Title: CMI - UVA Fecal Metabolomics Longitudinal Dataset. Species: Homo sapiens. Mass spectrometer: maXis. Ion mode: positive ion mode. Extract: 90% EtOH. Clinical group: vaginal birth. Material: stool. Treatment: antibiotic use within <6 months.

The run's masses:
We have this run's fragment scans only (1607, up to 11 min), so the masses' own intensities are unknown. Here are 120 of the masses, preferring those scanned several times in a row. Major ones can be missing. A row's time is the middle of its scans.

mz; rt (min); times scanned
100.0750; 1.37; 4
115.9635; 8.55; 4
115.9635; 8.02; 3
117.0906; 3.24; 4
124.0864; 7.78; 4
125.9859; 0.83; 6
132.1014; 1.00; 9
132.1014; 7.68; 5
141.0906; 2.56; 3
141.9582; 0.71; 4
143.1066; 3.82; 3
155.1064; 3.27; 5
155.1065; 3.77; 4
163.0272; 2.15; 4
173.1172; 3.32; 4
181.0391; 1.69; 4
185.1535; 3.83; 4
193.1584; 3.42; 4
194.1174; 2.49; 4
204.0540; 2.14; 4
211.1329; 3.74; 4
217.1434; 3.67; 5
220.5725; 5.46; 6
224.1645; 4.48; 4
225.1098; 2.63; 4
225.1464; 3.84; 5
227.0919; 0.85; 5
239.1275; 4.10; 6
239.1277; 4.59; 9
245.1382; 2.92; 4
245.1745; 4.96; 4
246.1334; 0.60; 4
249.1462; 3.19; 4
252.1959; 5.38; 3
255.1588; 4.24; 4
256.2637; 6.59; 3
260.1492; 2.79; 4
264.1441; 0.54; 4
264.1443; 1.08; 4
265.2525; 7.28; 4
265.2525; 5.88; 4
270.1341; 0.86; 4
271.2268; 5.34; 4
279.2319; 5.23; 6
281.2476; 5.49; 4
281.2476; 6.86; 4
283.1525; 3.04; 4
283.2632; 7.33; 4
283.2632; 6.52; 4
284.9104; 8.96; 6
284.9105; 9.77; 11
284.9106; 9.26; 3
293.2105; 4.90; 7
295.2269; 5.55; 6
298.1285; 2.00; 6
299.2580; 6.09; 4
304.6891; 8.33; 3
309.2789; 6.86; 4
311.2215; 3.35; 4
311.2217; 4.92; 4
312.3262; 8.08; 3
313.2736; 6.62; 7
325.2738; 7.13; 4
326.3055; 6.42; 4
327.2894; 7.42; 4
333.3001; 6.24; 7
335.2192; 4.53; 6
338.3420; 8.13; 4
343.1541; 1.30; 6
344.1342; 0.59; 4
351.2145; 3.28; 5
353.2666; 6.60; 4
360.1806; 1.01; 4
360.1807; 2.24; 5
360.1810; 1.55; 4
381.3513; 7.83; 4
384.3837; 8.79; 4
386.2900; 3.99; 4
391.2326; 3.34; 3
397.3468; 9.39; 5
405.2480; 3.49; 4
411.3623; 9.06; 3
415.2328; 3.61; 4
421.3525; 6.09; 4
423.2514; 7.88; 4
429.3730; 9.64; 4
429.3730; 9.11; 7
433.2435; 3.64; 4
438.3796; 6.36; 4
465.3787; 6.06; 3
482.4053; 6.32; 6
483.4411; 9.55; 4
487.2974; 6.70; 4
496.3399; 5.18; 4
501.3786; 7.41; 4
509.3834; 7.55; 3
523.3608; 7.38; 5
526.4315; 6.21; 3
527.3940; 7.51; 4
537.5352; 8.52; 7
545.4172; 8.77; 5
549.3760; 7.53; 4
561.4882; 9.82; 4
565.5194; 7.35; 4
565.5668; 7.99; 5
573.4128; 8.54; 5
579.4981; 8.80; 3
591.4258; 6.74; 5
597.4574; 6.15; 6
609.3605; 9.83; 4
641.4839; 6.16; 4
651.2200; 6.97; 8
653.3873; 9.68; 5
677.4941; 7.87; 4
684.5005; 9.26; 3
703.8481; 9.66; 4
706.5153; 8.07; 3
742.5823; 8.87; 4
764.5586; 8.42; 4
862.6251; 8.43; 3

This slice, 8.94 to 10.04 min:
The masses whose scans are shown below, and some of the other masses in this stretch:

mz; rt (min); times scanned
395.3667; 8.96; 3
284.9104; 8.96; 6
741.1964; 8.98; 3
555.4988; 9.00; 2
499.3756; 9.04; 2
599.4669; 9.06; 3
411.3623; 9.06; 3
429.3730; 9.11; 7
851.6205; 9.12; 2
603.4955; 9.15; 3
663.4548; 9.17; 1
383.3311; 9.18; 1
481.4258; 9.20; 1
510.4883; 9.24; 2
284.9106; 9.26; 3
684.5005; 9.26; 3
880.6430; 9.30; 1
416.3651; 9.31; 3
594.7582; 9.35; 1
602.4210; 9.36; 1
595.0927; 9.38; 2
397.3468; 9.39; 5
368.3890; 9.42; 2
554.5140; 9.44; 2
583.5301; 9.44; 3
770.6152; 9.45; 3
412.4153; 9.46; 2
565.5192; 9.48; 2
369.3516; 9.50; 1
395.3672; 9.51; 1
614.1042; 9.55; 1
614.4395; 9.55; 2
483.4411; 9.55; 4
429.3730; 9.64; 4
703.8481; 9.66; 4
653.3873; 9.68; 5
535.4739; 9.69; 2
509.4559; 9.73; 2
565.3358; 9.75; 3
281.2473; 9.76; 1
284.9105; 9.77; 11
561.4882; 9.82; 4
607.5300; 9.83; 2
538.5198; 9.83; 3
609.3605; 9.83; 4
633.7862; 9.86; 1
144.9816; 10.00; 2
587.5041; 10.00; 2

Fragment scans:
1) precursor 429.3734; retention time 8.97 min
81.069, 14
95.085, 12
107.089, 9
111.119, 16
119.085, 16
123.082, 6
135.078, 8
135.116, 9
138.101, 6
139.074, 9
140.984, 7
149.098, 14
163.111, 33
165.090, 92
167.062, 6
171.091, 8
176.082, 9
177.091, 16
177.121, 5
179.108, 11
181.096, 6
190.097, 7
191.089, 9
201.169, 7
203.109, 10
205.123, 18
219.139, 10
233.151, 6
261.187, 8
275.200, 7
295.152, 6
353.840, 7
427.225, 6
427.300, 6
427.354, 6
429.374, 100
Tentative formulas, best first: C29H49O2+ 0.70. Under C29H49O2+: assigned product ions: 275.200 C18H27O2+, 177.091 C11H13O2+, 165.090 C10H13O2+, 163.111 C11H15O+, 135.116 C10H15+, 119.085 C9H11+, 95.085 C7H11+, 81.069 C6H9+.

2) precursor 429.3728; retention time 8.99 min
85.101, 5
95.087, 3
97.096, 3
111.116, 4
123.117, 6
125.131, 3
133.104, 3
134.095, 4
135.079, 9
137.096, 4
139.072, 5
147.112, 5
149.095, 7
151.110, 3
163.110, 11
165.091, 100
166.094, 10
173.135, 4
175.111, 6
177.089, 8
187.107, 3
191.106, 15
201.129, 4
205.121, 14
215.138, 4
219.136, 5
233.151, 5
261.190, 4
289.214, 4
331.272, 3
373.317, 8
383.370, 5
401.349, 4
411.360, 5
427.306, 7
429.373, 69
Composition C29H49O2+; not identified further.
Peak formulas, by exact mass:
  85.101 C6H13+
  123.117 C9H15+
  137.096 C9H13O+
  149.095 C10H13O+
  163.110 C11H15O+
  165.091 C10H13O2+
  175.111 C12H15O+
  177.089 C11H13O2+
  191.106 C12H15O2+
  205.121 C13H17O2+
  219.136 C14H19O2+
  411.360 C29H47O+ (H2O lost)
  429.373 C29H49O2+ (precursor)

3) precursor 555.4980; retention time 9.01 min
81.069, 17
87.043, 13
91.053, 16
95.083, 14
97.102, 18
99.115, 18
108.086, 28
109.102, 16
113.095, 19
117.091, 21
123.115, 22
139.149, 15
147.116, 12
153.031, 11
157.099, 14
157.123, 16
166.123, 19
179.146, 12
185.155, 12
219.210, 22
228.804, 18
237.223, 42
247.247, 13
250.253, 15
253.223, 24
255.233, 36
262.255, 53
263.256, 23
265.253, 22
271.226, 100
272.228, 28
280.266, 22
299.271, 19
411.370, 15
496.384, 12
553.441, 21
Ion formula probably C34H67O5+.

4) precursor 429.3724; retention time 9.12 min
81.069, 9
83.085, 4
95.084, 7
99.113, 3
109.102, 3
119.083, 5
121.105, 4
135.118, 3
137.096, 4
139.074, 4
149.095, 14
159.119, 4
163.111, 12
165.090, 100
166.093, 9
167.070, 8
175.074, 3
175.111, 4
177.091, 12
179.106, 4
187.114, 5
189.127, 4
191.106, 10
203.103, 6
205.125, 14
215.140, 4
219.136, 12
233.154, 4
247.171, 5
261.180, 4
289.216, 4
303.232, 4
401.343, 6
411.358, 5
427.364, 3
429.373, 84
Composition C29H49O2+; not identified further. Class: Prenol lipids.
Candidates for C29H48O2 [M+H]+, with the chance of each:
  Cc1c(C)c2c(c(C)c1O)CCC(C)(C=CCC(C)CCCC(C)CCCC(C)C)O2: 26%
  not listed: 74%
Peak formulas, by exact mass:
  81.069 C6H9+
  95.084 C7H11+
  137.096 C9H13O+
  139.074 C8H11O2+
  149.095 C10H13O+
  163.111 C11H15O+
  165.090 C10H13O2+
  175.111 C12H15O+
  177.091 C11H13O2+
  179.106 C11H15O2+
  189.127 C13H17O+
  191.106 C12H15O2+
  303.232 C20H31O2+
  429.373 C29H49O2+ (precursor)

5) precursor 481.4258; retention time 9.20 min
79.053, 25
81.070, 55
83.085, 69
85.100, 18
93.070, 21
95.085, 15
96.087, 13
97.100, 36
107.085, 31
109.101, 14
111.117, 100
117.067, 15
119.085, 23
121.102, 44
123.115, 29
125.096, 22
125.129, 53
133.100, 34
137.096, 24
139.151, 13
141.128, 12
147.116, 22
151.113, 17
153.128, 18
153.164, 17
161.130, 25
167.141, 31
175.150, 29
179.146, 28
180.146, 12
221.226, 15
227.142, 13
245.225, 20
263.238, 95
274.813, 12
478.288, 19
Small ions: 147.116 C11H15+, 137.096 C9H13O+, 133.100 C10H13+, 125.096 C8H13O+, 119.085 C9H11+, 111.117 C8H15+, 109.101 C8H13+, 107.085 C8H11+, 95.085 C7H11+, 93.070 C7H9+, 85.100 C6H13+, 83.085 C6H11+.

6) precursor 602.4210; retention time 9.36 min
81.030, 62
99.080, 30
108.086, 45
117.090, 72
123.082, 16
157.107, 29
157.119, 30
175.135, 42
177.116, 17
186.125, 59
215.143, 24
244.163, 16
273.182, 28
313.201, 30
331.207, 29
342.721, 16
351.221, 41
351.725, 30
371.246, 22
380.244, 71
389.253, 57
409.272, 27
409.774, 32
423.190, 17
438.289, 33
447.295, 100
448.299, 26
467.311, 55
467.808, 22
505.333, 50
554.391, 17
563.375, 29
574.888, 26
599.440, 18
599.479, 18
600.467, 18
Small ions: 117.090 C6H13O2+, 99.080 C6H11O+.

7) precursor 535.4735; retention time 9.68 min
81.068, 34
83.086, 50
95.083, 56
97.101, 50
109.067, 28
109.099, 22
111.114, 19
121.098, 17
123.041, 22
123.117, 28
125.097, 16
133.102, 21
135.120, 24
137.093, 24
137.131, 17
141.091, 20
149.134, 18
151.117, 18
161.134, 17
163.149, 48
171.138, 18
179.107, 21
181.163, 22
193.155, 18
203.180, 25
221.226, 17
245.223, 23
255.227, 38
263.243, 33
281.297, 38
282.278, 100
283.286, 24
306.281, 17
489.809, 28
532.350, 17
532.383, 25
Ion formula probably C34H63O4+. This scan alone may not settle the call. Some main peaks are unassigned, so the spectrum may be mixed.

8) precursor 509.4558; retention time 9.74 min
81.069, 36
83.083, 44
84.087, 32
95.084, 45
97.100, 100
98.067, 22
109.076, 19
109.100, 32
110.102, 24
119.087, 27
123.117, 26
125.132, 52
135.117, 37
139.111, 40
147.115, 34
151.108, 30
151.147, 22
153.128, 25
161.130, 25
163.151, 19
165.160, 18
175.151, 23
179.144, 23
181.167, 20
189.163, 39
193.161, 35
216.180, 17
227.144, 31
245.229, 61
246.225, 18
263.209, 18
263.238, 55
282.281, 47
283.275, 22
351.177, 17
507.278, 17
Ion formula probably C32H61O4+. Some main peaks are unassigned, so the spectrum may be mixed.

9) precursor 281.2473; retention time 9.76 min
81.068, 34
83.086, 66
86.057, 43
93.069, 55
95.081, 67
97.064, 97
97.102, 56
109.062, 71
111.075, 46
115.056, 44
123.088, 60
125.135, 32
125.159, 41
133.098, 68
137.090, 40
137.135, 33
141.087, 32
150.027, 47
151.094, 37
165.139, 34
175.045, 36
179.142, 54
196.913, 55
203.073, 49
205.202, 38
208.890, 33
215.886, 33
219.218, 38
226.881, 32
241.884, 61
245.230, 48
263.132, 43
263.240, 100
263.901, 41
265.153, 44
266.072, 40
Composition C18H33O2+; not identified further. Some main peaks are unassigned, so the spectrum may be mixed.

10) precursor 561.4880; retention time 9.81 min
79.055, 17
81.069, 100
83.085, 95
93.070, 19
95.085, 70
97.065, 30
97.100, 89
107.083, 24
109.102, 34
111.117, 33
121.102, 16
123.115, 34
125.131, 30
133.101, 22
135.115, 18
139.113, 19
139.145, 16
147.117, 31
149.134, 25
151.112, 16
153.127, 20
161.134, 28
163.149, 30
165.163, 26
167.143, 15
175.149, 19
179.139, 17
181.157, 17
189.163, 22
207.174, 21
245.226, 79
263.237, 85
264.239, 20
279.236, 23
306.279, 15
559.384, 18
Composition C36H65O4+; not identified further.
Peak formulas, by exact mass:
  79.055 C6H7+
  81.069 C6H9+
  83.085 C6H11+
  93.070 C7H9+
  95.085 C7H11+
  97.065 C6H9O+
  97.100 C7H13+
  109.102 C8H13+
  111.117 C8H15+
  133.101 C10H13+
  147.117 C11H15+
  151.112 C10H15O+
  153.127 C10H17O+
  165.163 C12H21+
  181.157 C12H21O+
  189.163 C14H21+
  207.174 C14H23O+

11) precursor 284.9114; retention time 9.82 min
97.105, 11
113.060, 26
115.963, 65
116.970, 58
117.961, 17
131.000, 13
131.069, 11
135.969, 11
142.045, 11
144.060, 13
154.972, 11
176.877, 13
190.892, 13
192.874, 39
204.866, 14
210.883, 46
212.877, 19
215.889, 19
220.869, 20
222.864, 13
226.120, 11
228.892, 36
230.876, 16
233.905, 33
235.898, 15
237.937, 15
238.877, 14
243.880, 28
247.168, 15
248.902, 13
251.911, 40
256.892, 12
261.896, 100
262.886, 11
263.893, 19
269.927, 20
Reads as inorganic or metal-containing ion.

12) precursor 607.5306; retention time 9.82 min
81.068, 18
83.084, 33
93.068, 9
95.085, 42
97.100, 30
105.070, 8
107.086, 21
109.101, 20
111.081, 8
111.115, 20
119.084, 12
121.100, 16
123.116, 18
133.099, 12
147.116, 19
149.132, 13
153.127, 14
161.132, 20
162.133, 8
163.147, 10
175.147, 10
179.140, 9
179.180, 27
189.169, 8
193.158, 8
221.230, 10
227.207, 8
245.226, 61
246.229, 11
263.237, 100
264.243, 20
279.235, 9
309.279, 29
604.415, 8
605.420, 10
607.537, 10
Ion formula probably C38H71O5+.

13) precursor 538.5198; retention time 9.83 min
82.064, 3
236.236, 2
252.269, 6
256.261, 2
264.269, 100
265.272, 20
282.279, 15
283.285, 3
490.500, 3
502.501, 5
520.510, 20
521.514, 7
The fragments point to ceramide: Cer 18:1;O2/16:0, C34H67NO3, [M+H]+.

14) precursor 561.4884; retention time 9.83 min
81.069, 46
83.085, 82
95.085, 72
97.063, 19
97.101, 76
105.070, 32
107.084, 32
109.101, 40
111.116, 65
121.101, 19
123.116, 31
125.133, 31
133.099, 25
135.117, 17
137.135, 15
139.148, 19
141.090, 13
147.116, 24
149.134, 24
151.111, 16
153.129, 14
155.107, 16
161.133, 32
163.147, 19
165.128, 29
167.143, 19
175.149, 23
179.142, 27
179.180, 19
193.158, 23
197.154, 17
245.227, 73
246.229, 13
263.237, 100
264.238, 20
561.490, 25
Composition C36H65O4+; not identified further. Class: Fatty Acyls.
Peak formulas, by exact mass:
  81.069 C6H9+
  83.085 C6H11+
  95.085 C7H11+
  97.101 C7H13+
  105.070 C8H9+
  109.101 C8H13+
  111.116 C8H15+
  121.101 C9H13+
  123.116 C9H15+
  125.133 C9H17+
  135.117 C10H15+
  139.148 C10H19+
  141.090 C8H13O2+
  147.116 C11H15+
  151.111 C10H15O+
  155.107 C9H15O2+
  163.147 C12H19+
  167.143 C11H19O+
  179.142 C12H19O+
  193.158 C13H21O+
  561.490 C36H65O4+ (precursor)

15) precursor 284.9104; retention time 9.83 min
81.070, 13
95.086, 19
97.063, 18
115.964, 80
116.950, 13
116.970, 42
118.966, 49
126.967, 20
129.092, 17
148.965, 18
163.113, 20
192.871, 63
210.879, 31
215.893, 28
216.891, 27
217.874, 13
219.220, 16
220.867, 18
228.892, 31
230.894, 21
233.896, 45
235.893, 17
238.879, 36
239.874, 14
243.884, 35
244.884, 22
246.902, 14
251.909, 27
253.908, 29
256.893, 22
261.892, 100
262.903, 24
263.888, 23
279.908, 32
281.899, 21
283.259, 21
Reads as inorganic or metal-containing ion.

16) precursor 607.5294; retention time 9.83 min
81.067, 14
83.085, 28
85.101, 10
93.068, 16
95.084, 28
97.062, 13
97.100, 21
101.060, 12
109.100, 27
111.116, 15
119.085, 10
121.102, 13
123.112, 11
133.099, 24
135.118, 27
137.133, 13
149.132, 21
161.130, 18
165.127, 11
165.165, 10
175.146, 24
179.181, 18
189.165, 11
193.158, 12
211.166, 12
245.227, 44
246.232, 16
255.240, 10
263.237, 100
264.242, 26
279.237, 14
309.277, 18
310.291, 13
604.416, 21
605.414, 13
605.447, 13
Small ions: 165.127 C11H17O+, 149.132 C11H17+, 119.085 C9H11+, 111.116 C8H15+, 101.060 C5H9O2+, 85.101 C6H13+, 83.085 C6H11+.

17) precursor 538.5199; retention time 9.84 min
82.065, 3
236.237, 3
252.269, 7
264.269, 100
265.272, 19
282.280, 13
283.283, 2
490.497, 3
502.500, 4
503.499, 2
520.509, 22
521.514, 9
Composition C34H68NO3+; not identified further.

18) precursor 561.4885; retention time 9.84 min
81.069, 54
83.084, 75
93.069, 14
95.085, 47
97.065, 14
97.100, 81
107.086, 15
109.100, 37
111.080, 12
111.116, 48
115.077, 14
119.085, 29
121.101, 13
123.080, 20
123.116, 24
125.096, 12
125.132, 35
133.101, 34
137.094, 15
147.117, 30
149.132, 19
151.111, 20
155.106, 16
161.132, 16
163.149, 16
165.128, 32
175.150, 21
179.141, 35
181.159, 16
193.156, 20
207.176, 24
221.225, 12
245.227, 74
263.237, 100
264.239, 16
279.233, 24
Composition C36H65O4+; not identified further. Class: Fatty Acyls.
Peak formulas, by exact mass:
  81.069 C6H9+
  83.084 C6H11+
  93.069 C7H9+
  95.085 C7H11+
  97.065 C6H9O+
  97.100 C7H13+
  109.100 C8H13+
  111.080 C7H11O+
  111.116 C8H15+
  119.085 C9H11+
  121.101 C9H13+
  123.080 C8H11O+
  123.116 C9H15+
  125.096 C8H13O+
  125.132 C9H17+
  133.101 C10H13+
  149.132 C11H17+
  151.111 C10H15O+
  155.106 C9H15O2+
  161.132 C12H17+
  165.128 C11H17O+
  179.141 C12H19O+
  181.159 C12H21O+
  221.225 C16H29+
  263.237 C18H31O+

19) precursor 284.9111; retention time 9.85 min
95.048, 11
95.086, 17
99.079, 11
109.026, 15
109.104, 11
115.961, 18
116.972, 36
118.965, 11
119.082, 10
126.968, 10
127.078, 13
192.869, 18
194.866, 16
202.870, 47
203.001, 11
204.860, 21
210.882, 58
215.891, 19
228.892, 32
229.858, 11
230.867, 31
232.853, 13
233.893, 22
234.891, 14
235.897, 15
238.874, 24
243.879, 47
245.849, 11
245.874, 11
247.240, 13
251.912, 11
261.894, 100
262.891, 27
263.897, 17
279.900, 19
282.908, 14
Reads as inorganic or metal-containing ion.

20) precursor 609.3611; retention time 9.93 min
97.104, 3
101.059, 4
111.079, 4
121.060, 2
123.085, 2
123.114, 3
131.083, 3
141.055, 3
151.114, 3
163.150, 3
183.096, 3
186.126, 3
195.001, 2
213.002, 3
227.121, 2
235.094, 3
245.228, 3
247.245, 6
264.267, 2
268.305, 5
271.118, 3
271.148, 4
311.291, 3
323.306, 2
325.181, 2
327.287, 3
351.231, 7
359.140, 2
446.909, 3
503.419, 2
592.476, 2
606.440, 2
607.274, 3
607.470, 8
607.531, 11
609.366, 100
Small ions: 141.055 C7H9O3+.

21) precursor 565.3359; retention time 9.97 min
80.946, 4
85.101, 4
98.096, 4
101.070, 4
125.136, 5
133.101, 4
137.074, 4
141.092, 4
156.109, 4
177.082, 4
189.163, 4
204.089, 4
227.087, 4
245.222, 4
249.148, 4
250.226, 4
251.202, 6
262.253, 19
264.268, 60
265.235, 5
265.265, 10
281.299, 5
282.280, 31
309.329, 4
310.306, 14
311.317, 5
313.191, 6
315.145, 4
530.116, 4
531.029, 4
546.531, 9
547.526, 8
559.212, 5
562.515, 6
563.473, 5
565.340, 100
Small ions: 133.101 C10H13+, 101.070 C4H9N2O+, 98.096 C6H12N+, 85.101 C6H13+.

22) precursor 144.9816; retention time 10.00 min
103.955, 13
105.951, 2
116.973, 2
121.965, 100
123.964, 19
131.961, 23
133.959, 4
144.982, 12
Reads as inorganic or metal-containing ion.

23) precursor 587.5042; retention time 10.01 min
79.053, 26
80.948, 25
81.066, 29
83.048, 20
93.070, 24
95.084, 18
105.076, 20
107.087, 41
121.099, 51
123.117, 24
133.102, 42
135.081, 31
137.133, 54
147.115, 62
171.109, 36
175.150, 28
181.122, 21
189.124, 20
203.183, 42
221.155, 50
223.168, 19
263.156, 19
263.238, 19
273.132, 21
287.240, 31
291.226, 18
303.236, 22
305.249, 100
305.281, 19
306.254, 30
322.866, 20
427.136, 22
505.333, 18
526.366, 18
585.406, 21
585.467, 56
Ion formula probably C38H67O4+.

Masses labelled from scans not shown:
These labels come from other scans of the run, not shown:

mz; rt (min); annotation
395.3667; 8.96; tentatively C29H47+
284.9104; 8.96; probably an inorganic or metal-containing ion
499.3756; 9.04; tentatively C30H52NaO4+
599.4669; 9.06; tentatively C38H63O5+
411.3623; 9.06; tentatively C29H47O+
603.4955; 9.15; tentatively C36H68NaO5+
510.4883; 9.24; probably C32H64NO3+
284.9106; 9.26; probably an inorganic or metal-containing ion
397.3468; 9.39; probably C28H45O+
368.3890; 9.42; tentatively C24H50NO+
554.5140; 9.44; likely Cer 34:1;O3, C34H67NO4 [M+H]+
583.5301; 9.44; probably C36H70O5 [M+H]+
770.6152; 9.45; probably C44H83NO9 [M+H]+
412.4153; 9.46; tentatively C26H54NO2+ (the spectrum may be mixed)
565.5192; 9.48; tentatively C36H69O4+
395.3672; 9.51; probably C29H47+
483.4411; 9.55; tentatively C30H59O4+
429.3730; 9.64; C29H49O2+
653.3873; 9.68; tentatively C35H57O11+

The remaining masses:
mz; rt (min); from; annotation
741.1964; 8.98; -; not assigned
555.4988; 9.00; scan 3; tentatively C34H67O5+
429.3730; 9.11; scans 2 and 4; C29H49O2+
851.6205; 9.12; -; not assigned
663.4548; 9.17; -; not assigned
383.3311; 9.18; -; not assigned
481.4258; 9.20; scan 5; not assigned
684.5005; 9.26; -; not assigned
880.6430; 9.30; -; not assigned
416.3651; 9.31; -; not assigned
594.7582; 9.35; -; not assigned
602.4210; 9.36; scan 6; not assigned
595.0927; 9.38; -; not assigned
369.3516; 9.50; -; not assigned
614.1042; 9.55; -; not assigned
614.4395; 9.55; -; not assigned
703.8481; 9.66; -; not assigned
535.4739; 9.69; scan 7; tentatively C34H63O4+ (the spectrum may be mixed)
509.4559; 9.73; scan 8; tentatively C32H61O4+ (the spectrum may be mixed)
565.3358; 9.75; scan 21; not assigned
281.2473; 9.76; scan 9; probably C18H33O2+ (the spectrum may be mixed)
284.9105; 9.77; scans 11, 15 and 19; probably an inorganic or metal-containing ion
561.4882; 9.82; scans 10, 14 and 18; C36H65O4+
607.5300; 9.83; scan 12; tentatively C38H71O5+
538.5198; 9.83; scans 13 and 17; Cer 18:1;O2/16:0, C34H67NO3 [M+H]+
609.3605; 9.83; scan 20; not assigned
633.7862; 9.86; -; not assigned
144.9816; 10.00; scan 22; probably an inorganic or metal-containing ion
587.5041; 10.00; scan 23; tentatively C38H67O4+